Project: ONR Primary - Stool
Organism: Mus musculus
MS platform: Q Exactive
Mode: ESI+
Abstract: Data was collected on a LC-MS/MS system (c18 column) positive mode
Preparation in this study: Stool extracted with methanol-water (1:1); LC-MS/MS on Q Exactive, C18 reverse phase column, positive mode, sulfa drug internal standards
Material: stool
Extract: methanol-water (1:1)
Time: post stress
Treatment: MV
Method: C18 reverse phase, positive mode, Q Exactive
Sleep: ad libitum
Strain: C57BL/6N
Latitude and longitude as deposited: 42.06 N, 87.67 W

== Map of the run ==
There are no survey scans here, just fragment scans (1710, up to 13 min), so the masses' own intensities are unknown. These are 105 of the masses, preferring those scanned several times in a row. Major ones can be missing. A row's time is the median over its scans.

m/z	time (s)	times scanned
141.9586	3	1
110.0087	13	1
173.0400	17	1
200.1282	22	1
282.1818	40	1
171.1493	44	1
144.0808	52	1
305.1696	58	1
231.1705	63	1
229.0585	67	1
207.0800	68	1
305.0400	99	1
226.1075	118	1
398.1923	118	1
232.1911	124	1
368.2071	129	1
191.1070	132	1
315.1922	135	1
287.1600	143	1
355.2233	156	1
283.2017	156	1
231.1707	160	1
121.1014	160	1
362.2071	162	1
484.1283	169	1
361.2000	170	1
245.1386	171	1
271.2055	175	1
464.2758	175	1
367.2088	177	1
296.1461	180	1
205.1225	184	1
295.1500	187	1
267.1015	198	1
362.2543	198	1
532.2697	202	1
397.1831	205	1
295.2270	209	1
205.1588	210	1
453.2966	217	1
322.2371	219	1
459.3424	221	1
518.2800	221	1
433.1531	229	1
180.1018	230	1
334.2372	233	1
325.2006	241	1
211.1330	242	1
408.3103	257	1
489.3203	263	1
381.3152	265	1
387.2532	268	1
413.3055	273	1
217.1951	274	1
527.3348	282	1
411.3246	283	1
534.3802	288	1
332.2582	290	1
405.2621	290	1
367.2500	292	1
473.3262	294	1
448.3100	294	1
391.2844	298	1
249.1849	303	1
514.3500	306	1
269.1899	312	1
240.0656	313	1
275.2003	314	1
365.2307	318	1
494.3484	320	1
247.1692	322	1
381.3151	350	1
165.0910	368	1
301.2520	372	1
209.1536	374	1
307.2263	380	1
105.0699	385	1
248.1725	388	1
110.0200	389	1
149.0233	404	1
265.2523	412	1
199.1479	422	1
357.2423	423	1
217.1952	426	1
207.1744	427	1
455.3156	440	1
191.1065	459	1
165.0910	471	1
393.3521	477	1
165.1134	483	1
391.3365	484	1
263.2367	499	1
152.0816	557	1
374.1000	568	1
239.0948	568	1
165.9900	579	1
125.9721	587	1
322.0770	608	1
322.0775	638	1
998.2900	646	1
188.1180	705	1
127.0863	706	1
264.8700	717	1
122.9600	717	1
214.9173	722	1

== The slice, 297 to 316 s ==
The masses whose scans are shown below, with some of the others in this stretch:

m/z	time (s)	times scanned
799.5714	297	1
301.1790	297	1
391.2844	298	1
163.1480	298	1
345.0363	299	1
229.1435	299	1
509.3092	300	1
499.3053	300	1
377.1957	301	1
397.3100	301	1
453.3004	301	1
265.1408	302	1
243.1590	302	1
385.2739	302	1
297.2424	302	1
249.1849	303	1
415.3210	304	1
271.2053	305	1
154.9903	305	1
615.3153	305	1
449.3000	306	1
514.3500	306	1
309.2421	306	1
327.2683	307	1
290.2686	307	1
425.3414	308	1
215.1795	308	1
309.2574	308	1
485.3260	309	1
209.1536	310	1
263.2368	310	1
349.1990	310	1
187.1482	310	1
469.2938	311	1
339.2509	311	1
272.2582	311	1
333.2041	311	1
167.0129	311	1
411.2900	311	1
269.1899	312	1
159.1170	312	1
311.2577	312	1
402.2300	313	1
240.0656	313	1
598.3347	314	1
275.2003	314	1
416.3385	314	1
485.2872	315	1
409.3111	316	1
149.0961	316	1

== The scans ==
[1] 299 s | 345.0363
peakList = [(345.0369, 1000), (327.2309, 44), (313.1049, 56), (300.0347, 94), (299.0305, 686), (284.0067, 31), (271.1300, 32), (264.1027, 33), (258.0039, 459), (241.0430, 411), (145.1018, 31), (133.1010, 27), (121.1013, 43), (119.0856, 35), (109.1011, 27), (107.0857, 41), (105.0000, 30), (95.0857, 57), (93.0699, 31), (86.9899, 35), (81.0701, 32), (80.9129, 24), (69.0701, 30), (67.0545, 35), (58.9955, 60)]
Ion C16H13N2O3S2+, likely [M+H]+ of C16H12N2O3S2; structure open.
Possible structures for C16H12N2O3S2 [M+H]+ (probability): O=C(O)C1CSC(C2=NC3=CC(C=c4cc(O)ccc4=C3)S2)=N1 (0.08) | COc1ccc2c(ccc3nc(C4=NC(C(=O)O)CS4)sc32)c1 (in silico) (0.05) | not listed (0.87)
Assigned peaks: 58.9955 C2H3S+ | 67.0545 C5H7+ | 86.9899 C3H3OS+ | 105.0000 C3H5O2S+ | 241.0430 C13H9N2OS+ | 258.0039 C13H8NOS2+ | 299.0305 C15H11N2OS2+ | 345.0369 C16H13N2O3S2+ (precursor)

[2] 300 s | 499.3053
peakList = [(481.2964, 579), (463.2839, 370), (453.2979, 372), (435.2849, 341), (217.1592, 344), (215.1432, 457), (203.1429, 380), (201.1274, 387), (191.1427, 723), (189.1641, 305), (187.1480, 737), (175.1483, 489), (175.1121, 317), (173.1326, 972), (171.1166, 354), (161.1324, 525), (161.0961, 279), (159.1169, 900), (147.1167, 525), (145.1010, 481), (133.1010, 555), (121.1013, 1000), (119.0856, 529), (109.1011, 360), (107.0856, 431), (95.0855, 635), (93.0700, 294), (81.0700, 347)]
Composition C30H43O6+; not identified further.
Assigned peaks: 81.0700 C6H9+ | 93.0700 C7H9+ | 95.0855 C7H11+ | 107.0856 C8H11+ | 109.1011 C8H13+ | 119.0856 C9H11+ | 121.1013 C9H13+ | 133.1010 C10H13+ | 145.1010 C11H13+ | 147.1167 C11H15+ | 159.1169 C12H15+ | 161.0961 C11H13O+ | 161.1324 C12H17+ | 171.1166 C13H15+ | 173.1326 C13H17+ | 175.1121 C12H15O+ | 175.1483 C13H19+ | 187.1480 C14H19+ | 189.1641 C14H21+ | 191.1427 C13H19O+ | 201.1274 C14H17O+ | 203.1429 C14H19O+ | 215.1432 C15H19O+ | 217.1592 C15H21O+ | 463.2839 C30H39O4+ | 481.2964 C30H41O5+

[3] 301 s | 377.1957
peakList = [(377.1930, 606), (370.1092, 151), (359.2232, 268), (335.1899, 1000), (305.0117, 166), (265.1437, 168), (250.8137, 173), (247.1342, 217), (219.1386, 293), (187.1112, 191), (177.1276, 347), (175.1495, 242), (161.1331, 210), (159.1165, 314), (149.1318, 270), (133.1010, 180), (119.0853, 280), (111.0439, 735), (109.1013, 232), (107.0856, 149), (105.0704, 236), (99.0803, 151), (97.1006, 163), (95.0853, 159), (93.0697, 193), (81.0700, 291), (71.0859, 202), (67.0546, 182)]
Tentative composition C21H29O6+.
Assigned peaks: 67.0546 C5H7+ | 71.0859 C5H11+ | 81.0700 C6H9+ | 93.0697 C7H9+ | 95.0853 C7H11+ | 97.1006 C7H13+ | 99.0803 C6H11O+ | 105.0704 C8H9+ | 107.0856 C8H11+ | 109.1013 C8H13+ | 111.0439 C6H7O2+ | 119.0853 C9H11+ | 133.1010 C10H13+ | 149.1318 C11H17+ | 159.1165 C12H15+ | 161.1331 C12H17+ | 177.1276 C12H17O+ | 187.1112 C13H15O+ | 219.1386 C14H19O2+ | 265.1437 C15H21O4+ | 377.1930 C21H29O6+ (precursor)

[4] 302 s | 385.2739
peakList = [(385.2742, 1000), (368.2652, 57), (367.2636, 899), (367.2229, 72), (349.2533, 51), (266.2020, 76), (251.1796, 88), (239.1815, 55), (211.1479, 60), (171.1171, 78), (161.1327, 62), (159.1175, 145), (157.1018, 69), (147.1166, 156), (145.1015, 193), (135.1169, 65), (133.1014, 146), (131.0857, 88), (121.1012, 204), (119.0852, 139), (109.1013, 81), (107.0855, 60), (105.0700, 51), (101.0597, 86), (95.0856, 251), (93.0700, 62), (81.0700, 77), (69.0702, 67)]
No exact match. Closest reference: Muricholic acid, CC(CCC(=O)O)C1CCC2C3C(O)C(O)C4CC(O)CCC4(C)C3CCC12C ([M+H-2H2O]+ 373.2737), shifted by +12.0000 (+C). Ion formula C25H37O3+. The scaffold is a hypothesis.
Assigned peaks: 81.0700 C6H9+ | 93.0700 C7H9+ | 95.0856 C7H11+ | 101.0597 C5H9O2+ | 105.0700 C8H9+ | 107.0855 C8H11+ | 109.1013 C8H13+ | 119.0852 C9H11+ | 121.1012 C9H13+ | 131.0857 C10H11+ | 133.1014 C10H13+ | 135.1169 C10H15+ | 145.1015 C11H13+ | 147.1166 C11H15+ | 157.1018 C12H13+ | 159.1175 C12H15+ | 161.1327 C12H17+ | 171.1171 C13H15+ | 211.1479 C16H19+ | 349.2533 C25H33O+ | 367.2636 C25H35O2+ | 385.2742 C25H37O3+ (precursor)

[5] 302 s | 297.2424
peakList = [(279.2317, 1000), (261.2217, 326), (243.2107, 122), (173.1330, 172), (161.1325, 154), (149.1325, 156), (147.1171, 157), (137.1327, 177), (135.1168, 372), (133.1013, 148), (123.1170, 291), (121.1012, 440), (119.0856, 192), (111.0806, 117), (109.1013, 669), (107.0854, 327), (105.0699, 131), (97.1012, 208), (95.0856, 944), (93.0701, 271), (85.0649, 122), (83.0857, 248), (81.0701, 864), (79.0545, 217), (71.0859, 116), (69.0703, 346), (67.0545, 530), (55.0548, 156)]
Tentatively the lipid FA 18:1;O2 (C18H34O4, [M+H-H2O]+).
Assigned peaks: 55.0548 C4H7+ | 67.0545 C5H7+ | 69.0703 C5H9+ | 71.0859 C5H11+ | 79.0545 C6H7+ | 81.0701 C6H9+ | 83.0857 C6H11+ | 85.0649 C5H9O+ | 93.0701 C7H9+ | 95.0856 C7H11+ | 97.1012 C7H13+ | 105.0699 C8H9+ | 107.0854 C8H11+ | 109.1013 C8H13+ | 111.0806 C7H11O+ | 119.0856 C9H11+ | 121.1012 C9H13+ | 123.1170 C9H15+ | 133.1013 C10H13+ | 135.1168 C10H15+ | 137.1327 C10H17+ | 147.1171 C11H15+ | 149.1325 C11H17+ | 161.1325 C12H17+ | 243.2107 C18H27+ | 261.2217 C18H29O+ | 279.2317 C18H31O2+

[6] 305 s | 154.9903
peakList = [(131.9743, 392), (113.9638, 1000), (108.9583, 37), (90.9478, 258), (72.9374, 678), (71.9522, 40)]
Reads as inorganic or metal-containing ion.

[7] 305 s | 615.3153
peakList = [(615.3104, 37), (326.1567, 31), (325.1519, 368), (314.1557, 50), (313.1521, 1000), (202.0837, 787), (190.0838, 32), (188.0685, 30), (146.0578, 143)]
Likely Urobilinogen, CCC1=C(C)C(Cc2[nH]c(Cc3[nH]c(CC4NC(=O)C(C)=C4CC)c(C)c3CCC(=O)O)c(CCC(=O)O)c2C)NC1=O (C33H44N4O6, [M+Na]+).
Possible structures for C33H44N4O6 [M+Na]+ (probability): Urobilinogen, CCC1=C(C)C(Cc2[nH]c(Cc3[nH]c(CC4NC(=O)C(C)=C4CC)c(C)c3CCC(=O)O)c(CCC(=O)O)c2C)NC1=O (0.74) | CCC1=C(C)C(Cc2[nH]c(Cc3[nH]c(CC4NC(=O)C(CC)=C4C)c(C)c3CCC(=O)O)c(CCC(=O)O)c2C)NC1=O (0.08) | not listed (0.18)
Assigned peaks: 146.0578 C7H9NNaO+ | 202.0837 C10H13NNaO2+ | 615.3104 C33H44N4NaO6+ (precursor)

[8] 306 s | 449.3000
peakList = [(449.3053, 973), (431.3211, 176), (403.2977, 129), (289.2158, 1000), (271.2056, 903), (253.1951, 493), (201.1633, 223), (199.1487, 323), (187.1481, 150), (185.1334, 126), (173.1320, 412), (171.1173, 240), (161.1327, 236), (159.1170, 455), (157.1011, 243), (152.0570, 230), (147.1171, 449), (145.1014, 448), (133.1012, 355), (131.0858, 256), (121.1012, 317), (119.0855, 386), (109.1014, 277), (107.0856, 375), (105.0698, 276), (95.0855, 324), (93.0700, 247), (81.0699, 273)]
Low-mass fragments fit 173.1320 C13H17+, 171.1173 C13H15+, 161.1327 C12H17+, 159.1170 C12H15+, 157.1011 C12H13+, 147.1171 C11H15+, 145.1014 C11H13+, 133.1012 C10H13+, 131.0858 C10H11+, 121.1012 C9H13+, 119.0855 C9H11+, 109.1014 C8H13+, 107.0856 C8H11+, 105.0698 C8H9+, 95.0855 C7H11+, 93.0700 C7H9+, 81.0699 C6H9+.

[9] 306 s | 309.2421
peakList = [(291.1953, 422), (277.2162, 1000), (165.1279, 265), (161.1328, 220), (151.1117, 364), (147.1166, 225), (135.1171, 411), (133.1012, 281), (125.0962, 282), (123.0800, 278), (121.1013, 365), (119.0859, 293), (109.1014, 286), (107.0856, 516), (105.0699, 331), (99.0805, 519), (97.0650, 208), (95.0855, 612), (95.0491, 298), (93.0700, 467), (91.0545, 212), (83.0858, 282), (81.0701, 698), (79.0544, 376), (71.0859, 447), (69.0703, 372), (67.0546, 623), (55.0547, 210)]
Tentatively the lipid FA 18:3;O methyl ester (C19H32O3, [M+H]+).
Assigned peaks: 55.0547 C4H7+ | 67.0546 C5H7+ | 69.0703 C5H9+ | 71.0859 C5H11+ | 79.0544 C6H7+ | 81.0701 C6H9+ | 83.0858 C6H11+ | 91.0545 C7H7+ | 93.0700 C7H9+ | 95.0491 C6H7O+ | 95.0855 C7H11+ | 97.0650 C6H9O+ | 99.0805 C6H11O+ | 105.0699 C8H9+ | 107.0856 C8H11+ | 109.1014 C8H13+ | 119.0859 C9H11+ | 121.1013 C9H13+ | 123.0800 C8H11O+ | 125.0962 C8H13O+ | 133.1012 C10H13+ | 135.1171 C10H15+ | 147.1166 C11H15+ | 151.1117 C10H15O+ | 161.1328 C12H17+ | 165.1279 C11H17O+ | 277.2162 C18H29O2+

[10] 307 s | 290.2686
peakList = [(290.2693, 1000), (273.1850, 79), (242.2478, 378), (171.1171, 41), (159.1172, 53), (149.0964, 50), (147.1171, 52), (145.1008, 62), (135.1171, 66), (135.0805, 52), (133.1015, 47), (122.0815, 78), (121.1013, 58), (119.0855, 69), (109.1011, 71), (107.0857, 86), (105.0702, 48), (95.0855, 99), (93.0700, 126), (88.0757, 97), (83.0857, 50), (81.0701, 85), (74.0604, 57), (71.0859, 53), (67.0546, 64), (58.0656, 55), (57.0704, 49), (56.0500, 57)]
Composition C16H36NO3+; not identified further. A better scan would help confirm this.
Assigned peaks: 56.0500 C3H6N+ | 57.0704 C4H9+ | 58.0656 C3H8N+ | 67.0546 C5H7+ | 71.0859 C5H11+ | 74.0604 C3H8NO+ | 81.0701 C6H9+ | 83.0857 C6H11+ | 88.0757 C4H10NO+ | 93.0700 C7H9+ | 95.0855 C7H11+ | 105.0702 C8H9+ | 107.0857 C8H11+ | 109.1011 C8H13+ | 119.0855 C9H11+ | 121.1013 C9H13+ | 122.0815 C4H12NO3+ | 133.1015 C10H13+ | 135.1171 C10H15+ | 147.1171 C11H15+ | 242.2478 C15H32NO+ | 290.2693 C16H36NO3+ (precursor)

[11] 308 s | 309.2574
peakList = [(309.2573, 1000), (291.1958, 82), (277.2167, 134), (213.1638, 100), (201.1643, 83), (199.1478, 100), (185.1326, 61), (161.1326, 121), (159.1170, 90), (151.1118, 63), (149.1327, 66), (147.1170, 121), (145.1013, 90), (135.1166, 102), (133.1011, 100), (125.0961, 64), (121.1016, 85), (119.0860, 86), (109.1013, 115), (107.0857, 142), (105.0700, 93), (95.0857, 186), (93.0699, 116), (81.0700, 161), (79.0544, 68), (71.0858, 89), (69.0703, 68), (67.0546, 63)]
Tentative composition C23H33+. A better scan would help confirm this.
Assigned peaks: 67.0546 C5H7+ | 69.0703 C5H9+ | 71.0858 C5H11+ | 79.0544 C6H7+ | 81.0700 C6H9+ | 93.0699 C7H9+ | 95.0857 C7H11+ | 105.0700 C8H9+ | 107.0857 C8H11+ | 109.1013 C8H13+ | 119.0860 C9H11+ | 121.1016 C9H13+ | 133.1011 C10H13+ | 135.1166 C10H15+ | 145.1013 C11H13+ | 147.1170 C11H15+ | 149.1327 C11H17+ | 159.1170 C12H15+ | 161.1326 C12H17+ | 185.1326 C14H17+ | 199.1478 C15H19+ | 201.1643 C15H21+ | 213.1638 C16H21+ | 309.2573 C23H33+ (precursor)

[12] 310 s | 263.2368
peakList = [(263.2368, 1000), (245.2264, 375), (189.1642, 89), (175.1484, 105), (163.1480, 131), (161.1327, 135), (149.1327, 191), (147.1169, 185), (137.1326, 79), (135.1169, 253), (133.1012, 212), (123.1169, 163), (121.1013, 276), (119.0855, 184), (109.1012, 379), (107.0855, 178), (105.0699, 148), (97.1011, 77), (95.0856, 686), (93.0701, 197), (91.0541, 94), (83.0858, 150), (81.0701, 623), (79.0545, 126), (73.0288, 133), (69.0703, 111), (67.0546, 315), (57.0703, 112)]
Composition C18H31O+; not identified further.
Assigned peaks: 57.0703 C4H9+ | 67.0546 C5H7+ | 69.0703 C5H9+ | 79.0545 C6H7+ | 81.0701 C6H9+ | 83.0858 C6H11+ | 91.0541 C7H7+ | 93.0701 C7H9+ | 95.0856 C7H11+ | 97.1011 C7H13+ | 105.0699 C8H9+ | 107.0855 C8H11+ | 109.1012 C8H13+ | 119.0855 C9H11+ | 121.1013 C9H13+ | 123.1169 C9H15+ | 133.1012 C10H13+ | 135.1169 C10H15+ | 137.1326 C10H17+ | 147.1169 C11H15+ | 149.1327 C11H17+ | 161.1327 C12H17+ | 163.1480 C12H19+ | 175.1484 C13H19+ | 189.1642 C14H21+ | 245.2264 C18H29+ | 263.2368 C18H31O+ (precursor)

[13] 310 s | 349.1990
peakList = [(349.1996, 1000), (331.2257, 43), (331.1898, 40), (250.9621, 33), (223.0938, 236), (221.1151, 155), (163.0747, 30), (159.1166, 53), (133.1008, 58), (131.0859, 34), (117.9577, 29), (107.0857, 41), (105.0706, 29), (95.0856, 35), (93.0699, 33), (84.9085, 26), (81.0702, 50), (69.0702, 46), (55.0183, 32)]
Tentative composition C18H30NaO5+.
Assigned peaks: 55.0183 C3H3O+ | 69.0702 C5H9+ | 81.0702 C6H9+ | 93.0699 C7H9+ | 95.0856 C7H11+ | 105.0706 C8H9+ | 107.0857 C8H11+ | 131.0859 C10H11+ | 133.1008 C10H13+ | 159.1166 C12H15+ | 163.0747 C10H11O2+ | 221.1151 C11H18NaO3+ | 223.0938 C10H16NaO4+ | 349.1996 C18H30NaO5+ (precursor)

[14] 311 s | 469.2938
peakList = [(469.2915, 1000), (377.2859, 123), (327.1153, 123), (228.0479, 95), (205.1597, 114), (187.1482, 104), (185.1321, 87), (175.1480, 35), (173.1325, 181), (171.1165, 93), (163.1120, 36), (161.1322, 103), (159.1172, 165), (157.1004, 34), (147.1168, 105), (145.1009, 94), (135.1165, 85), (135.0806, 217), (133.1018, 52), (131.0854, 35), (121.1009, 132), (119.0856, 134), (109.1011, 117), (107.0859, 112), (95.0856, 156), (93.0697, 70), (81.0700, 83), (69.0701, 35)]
Low-mass fragments fit 173.1325 C13H17+, 171.1165 C13H15+, 163.1120 C11H15O+, 161.1322 C12H17+, 159.1172 C12H15+, 147.1168 C11H15+, 145.1009 C11H13+, 135.1165 C10H15+, 135.0806 C9H11O+, 133.1018 C10H13+, 131.0854 C10H11+, 121.1009 C9H13+, 119.0856 C9H11+, 109.1011 C8H13+, 107.0859 C8H11+, 95.0856 C7H11+, 93.0697 C7H9+, 81.0700 C6H9+, 69.0701 C5H9+.

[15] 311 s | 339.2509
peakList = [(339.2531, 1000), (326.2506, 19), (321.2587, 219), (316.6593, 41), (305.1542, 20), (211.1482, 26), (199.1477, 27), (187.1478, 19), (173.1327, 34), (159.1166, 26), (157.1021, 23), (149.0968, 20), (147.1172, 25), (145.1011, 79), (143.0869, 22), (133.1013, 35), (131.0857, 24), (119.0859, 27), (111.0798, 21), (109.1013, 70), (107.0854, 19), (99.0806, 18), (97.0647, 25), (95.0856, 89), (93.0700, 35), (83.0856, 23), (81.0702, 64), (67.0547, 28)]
Low-mass fragments fit 133.1013 C10H13+, 131.0857 C10H11+, 119.0859 C9H11+, 109.1013 C8H13+, 107.0854 C8H11+, 99.0806 C6H11O+, 97.0647 C6H9O+, 95.0856 C7H11+, 93.0700 C7H9+, 83.0856 C6H11+, 81.0702 C6H9+, 67.0547 C5H7+.

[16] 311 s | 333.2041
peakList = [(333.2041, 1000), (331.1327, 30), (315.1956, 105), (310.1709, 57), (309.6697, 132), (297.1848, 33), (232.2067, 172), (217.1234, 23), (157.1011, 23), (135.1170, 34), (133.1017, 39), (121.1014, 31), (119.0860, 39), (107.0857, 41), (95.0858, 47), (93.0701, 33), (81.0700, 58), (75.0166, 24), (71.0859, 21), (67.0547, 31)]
Low-mass fragments fit 157.1011 C12H13+, 135.1170 C10H15+, 133.1017 C10H13+, 121.1014 C9H13+, 119.0860 C9H11+, 107.0857 C8H11+, 95.0858 C7H11+, 93.0701 C7H9+, 81.0700 C6H9+, 71.0859 C5H11+, 67.0547 C5H7+.

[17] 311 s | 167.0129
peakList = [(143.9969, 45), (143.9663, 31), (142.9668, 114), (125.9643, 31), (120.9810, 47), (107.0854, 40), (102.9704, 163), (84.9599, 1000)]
Reads as inorganic or metal-containing ion.

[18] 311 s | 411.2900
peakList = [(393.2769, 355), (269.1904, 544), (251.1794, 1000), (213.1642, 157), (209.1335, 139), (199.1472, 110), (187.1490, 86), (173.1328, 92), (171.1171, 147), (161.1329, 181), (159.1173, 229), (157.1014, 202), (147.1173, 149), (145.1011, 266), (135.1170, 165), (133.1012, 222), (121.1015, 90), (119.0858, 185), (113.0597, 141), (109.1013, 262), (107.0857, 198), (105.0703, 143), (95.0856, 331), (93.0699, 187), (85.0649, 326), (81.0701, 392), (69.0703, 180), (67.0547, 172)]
Composition C27H39O3+; not identified further.
Assigned peaks: 67.0547 C5H7+ | 69.0703 C5H9+ | 81.0701 C6H9+ | 85.0649 C5H9O+ | 93.0699 C7H9+ | 95.0856 C7H11+ | 105.0703 C8H9+ | 107.0857 C8H11+ | 109.1013 C8H13+ | 113.0597 C6H9O2+ | 119.0858 C9H11+ | 121.1015 C9H13+ | 133.1012 C10H13+ | 135.1170 C10H15+ | 145.1011 C11H13+ | 147.1173 C11H15+ | 157.1014 C12H13+ | 159.1173 C12H15+ | 161.1329 C12H17+ | 171.1171 C13H15+ | 173.1328 C13H17+ | 187.1490 C14H19+ | 199.1472 C15H19+ | 209.1335 C16H17+ | 213.1642 C16H21+ | 251.1794 C19H23+ | 269.1904 C19H25O+

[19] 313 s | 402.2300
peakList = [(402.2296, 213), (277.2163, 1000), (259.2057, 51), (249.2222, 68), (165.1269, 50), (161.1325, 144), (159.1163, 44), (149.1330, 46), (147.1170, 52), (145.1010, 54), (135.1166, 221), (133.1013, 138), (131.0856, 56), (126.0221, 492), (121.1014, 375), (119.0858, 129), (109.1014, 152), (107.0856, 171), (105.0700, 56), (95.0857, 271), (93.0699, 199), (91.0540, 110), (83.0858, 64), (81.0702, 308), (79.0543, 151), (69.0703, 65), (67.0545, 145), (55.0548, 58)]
Tentatively the lipid FA 18:3;O amide of taurine (C20H35NO5S, [M+H]+).
Assigned peaks: 55.0548 C4H7+ | 67.0545 C5H7+ | 69.0703 C5H9+ | 79.0543 C6H7+ | 81.0702 C6H9+ | 83.0858 C6H11+ | 91.0540 C7H7+ | 93.0699 C7H9+ | 95.0857 C7H11+ | 105.0700 C8H9+ | 107.0856 C8H11+ | 109.1014 C8H13+ | 119.0858 C9H11+ | 121.1014 C9H13+ | 126.0221 C2H8NO3S+ | 131.0856 C10H11+ | 133.1013 C10H13+ | 135.1166 C10H15+ | 145.1010 C11H13+ | 147.1170 C11H15+ | 149.1330 C11H17+ | 159.1163 C12H15+ | 161.1325 C12H17+ | 165.1269 C11H17O+ | 249.2222 C17H29O+ | 259.2057 C18H27O+ | 277.2163 C18H29O2+ | 402.2296 C20H36NO5S+ (precursor)

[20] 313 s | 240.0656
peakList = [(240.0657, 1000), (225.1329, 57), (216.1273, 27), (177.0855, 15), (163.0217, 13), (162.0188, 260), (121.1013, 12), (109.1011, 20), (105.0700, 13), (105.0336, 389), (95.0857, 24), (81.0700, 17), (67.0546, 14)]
Ion C14H10NO3+, likely [M+H]+ of C14H9NO3; structure open.
Possible structures for C14H9NO3 [M+H]+ (probability): 6-Benzoyl-2(3H)-benzoxazolone, O=C(c1ccccc1)c1ccc2nc(O)oc2c1 (0.15) | not listed (0.85)
Assigned peaks: 105.0336 C7H5O+ | 240.0657 C14H10NO3+ (precursor)

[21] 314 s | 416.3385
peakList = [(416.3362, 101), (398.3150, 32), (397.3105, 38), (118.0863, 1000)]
Tentative composition C23H46NO5+. A better scan would help confirm this.
Assigned peaks: 118.0863 C5H12NO2+ | 416.3362 C23H46NO5+ (precursor)

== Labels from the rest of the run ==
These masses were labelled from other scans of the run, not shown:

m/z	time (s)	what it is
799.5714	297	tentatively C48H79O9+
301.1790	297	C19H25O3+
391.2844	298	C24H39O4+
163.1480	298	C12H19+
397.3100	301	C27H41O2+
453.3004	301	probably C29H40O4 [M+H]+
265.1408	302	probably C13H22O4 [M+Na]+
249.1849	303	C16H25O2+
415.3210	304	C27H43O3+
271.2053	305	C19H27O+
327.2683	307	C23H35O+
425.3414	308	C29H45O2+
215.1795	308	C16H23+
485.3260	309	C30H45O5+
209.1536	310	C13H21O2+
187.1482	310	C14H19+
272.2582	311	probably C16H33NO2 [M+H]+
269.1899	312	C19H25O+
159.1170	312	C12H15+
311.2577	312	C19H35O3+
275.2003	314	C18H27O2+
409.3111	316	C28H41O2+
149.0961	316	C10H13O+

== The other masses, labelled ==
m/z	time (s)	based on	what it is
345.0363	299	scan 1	probably C16H12N2O3S2 [M+H]+
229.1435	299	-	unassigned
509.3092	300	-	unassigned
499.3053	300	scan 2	C30H43O6+
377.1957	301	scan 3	tentatively C21H29O6+
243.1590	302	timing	probably [M+H]+ of the molecule that gives 265.1408 (C13H22O4)
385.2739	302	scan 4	C25H37O3+
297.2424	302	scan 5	tentatively FA 18:1;O2, C18H34O4 [M+H-H2O]+
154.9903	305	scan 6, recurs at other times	probably an inorganic or metal-containing ion (perhaps background, or a peak's tail)
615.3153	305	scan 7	likely Urobilinogen, C33H44N4O6 [M+Na]+
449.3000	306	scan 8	unassigned
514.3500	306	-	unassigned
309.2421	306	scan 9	tentatively FA 18:3;O methyl ester, C19H32O3 [M+H]+
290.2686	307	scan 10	probably C16H36NO3+
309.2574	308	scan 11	tentatively C23H33+
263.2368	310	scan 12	C18H31O+
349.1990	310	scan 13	tentatively C18H30NaO5+
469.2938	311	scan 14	unassigned
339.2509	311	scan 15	unassigned
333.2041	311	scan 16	unassigned
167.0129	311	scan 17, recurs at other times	probably an inorganic or metal-containing ion (perhaps background, or a peak's tail)
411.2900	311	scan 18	C27H39O3+
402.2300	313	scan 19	tentatively FA 18:3;O amide of taurine, C20H35NO5S [M+H]+
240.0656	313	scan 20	probably C14H9NO3 [M+H]+
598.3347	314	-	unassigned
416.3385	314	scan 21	tentatively C23H46NO5+
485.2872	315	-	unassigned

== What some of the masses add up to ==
- At 302 s, 2 masses probably come from one molecule, C13H22O4: 265.1408 [M+Na]+ and 243.1590 [M+H]+.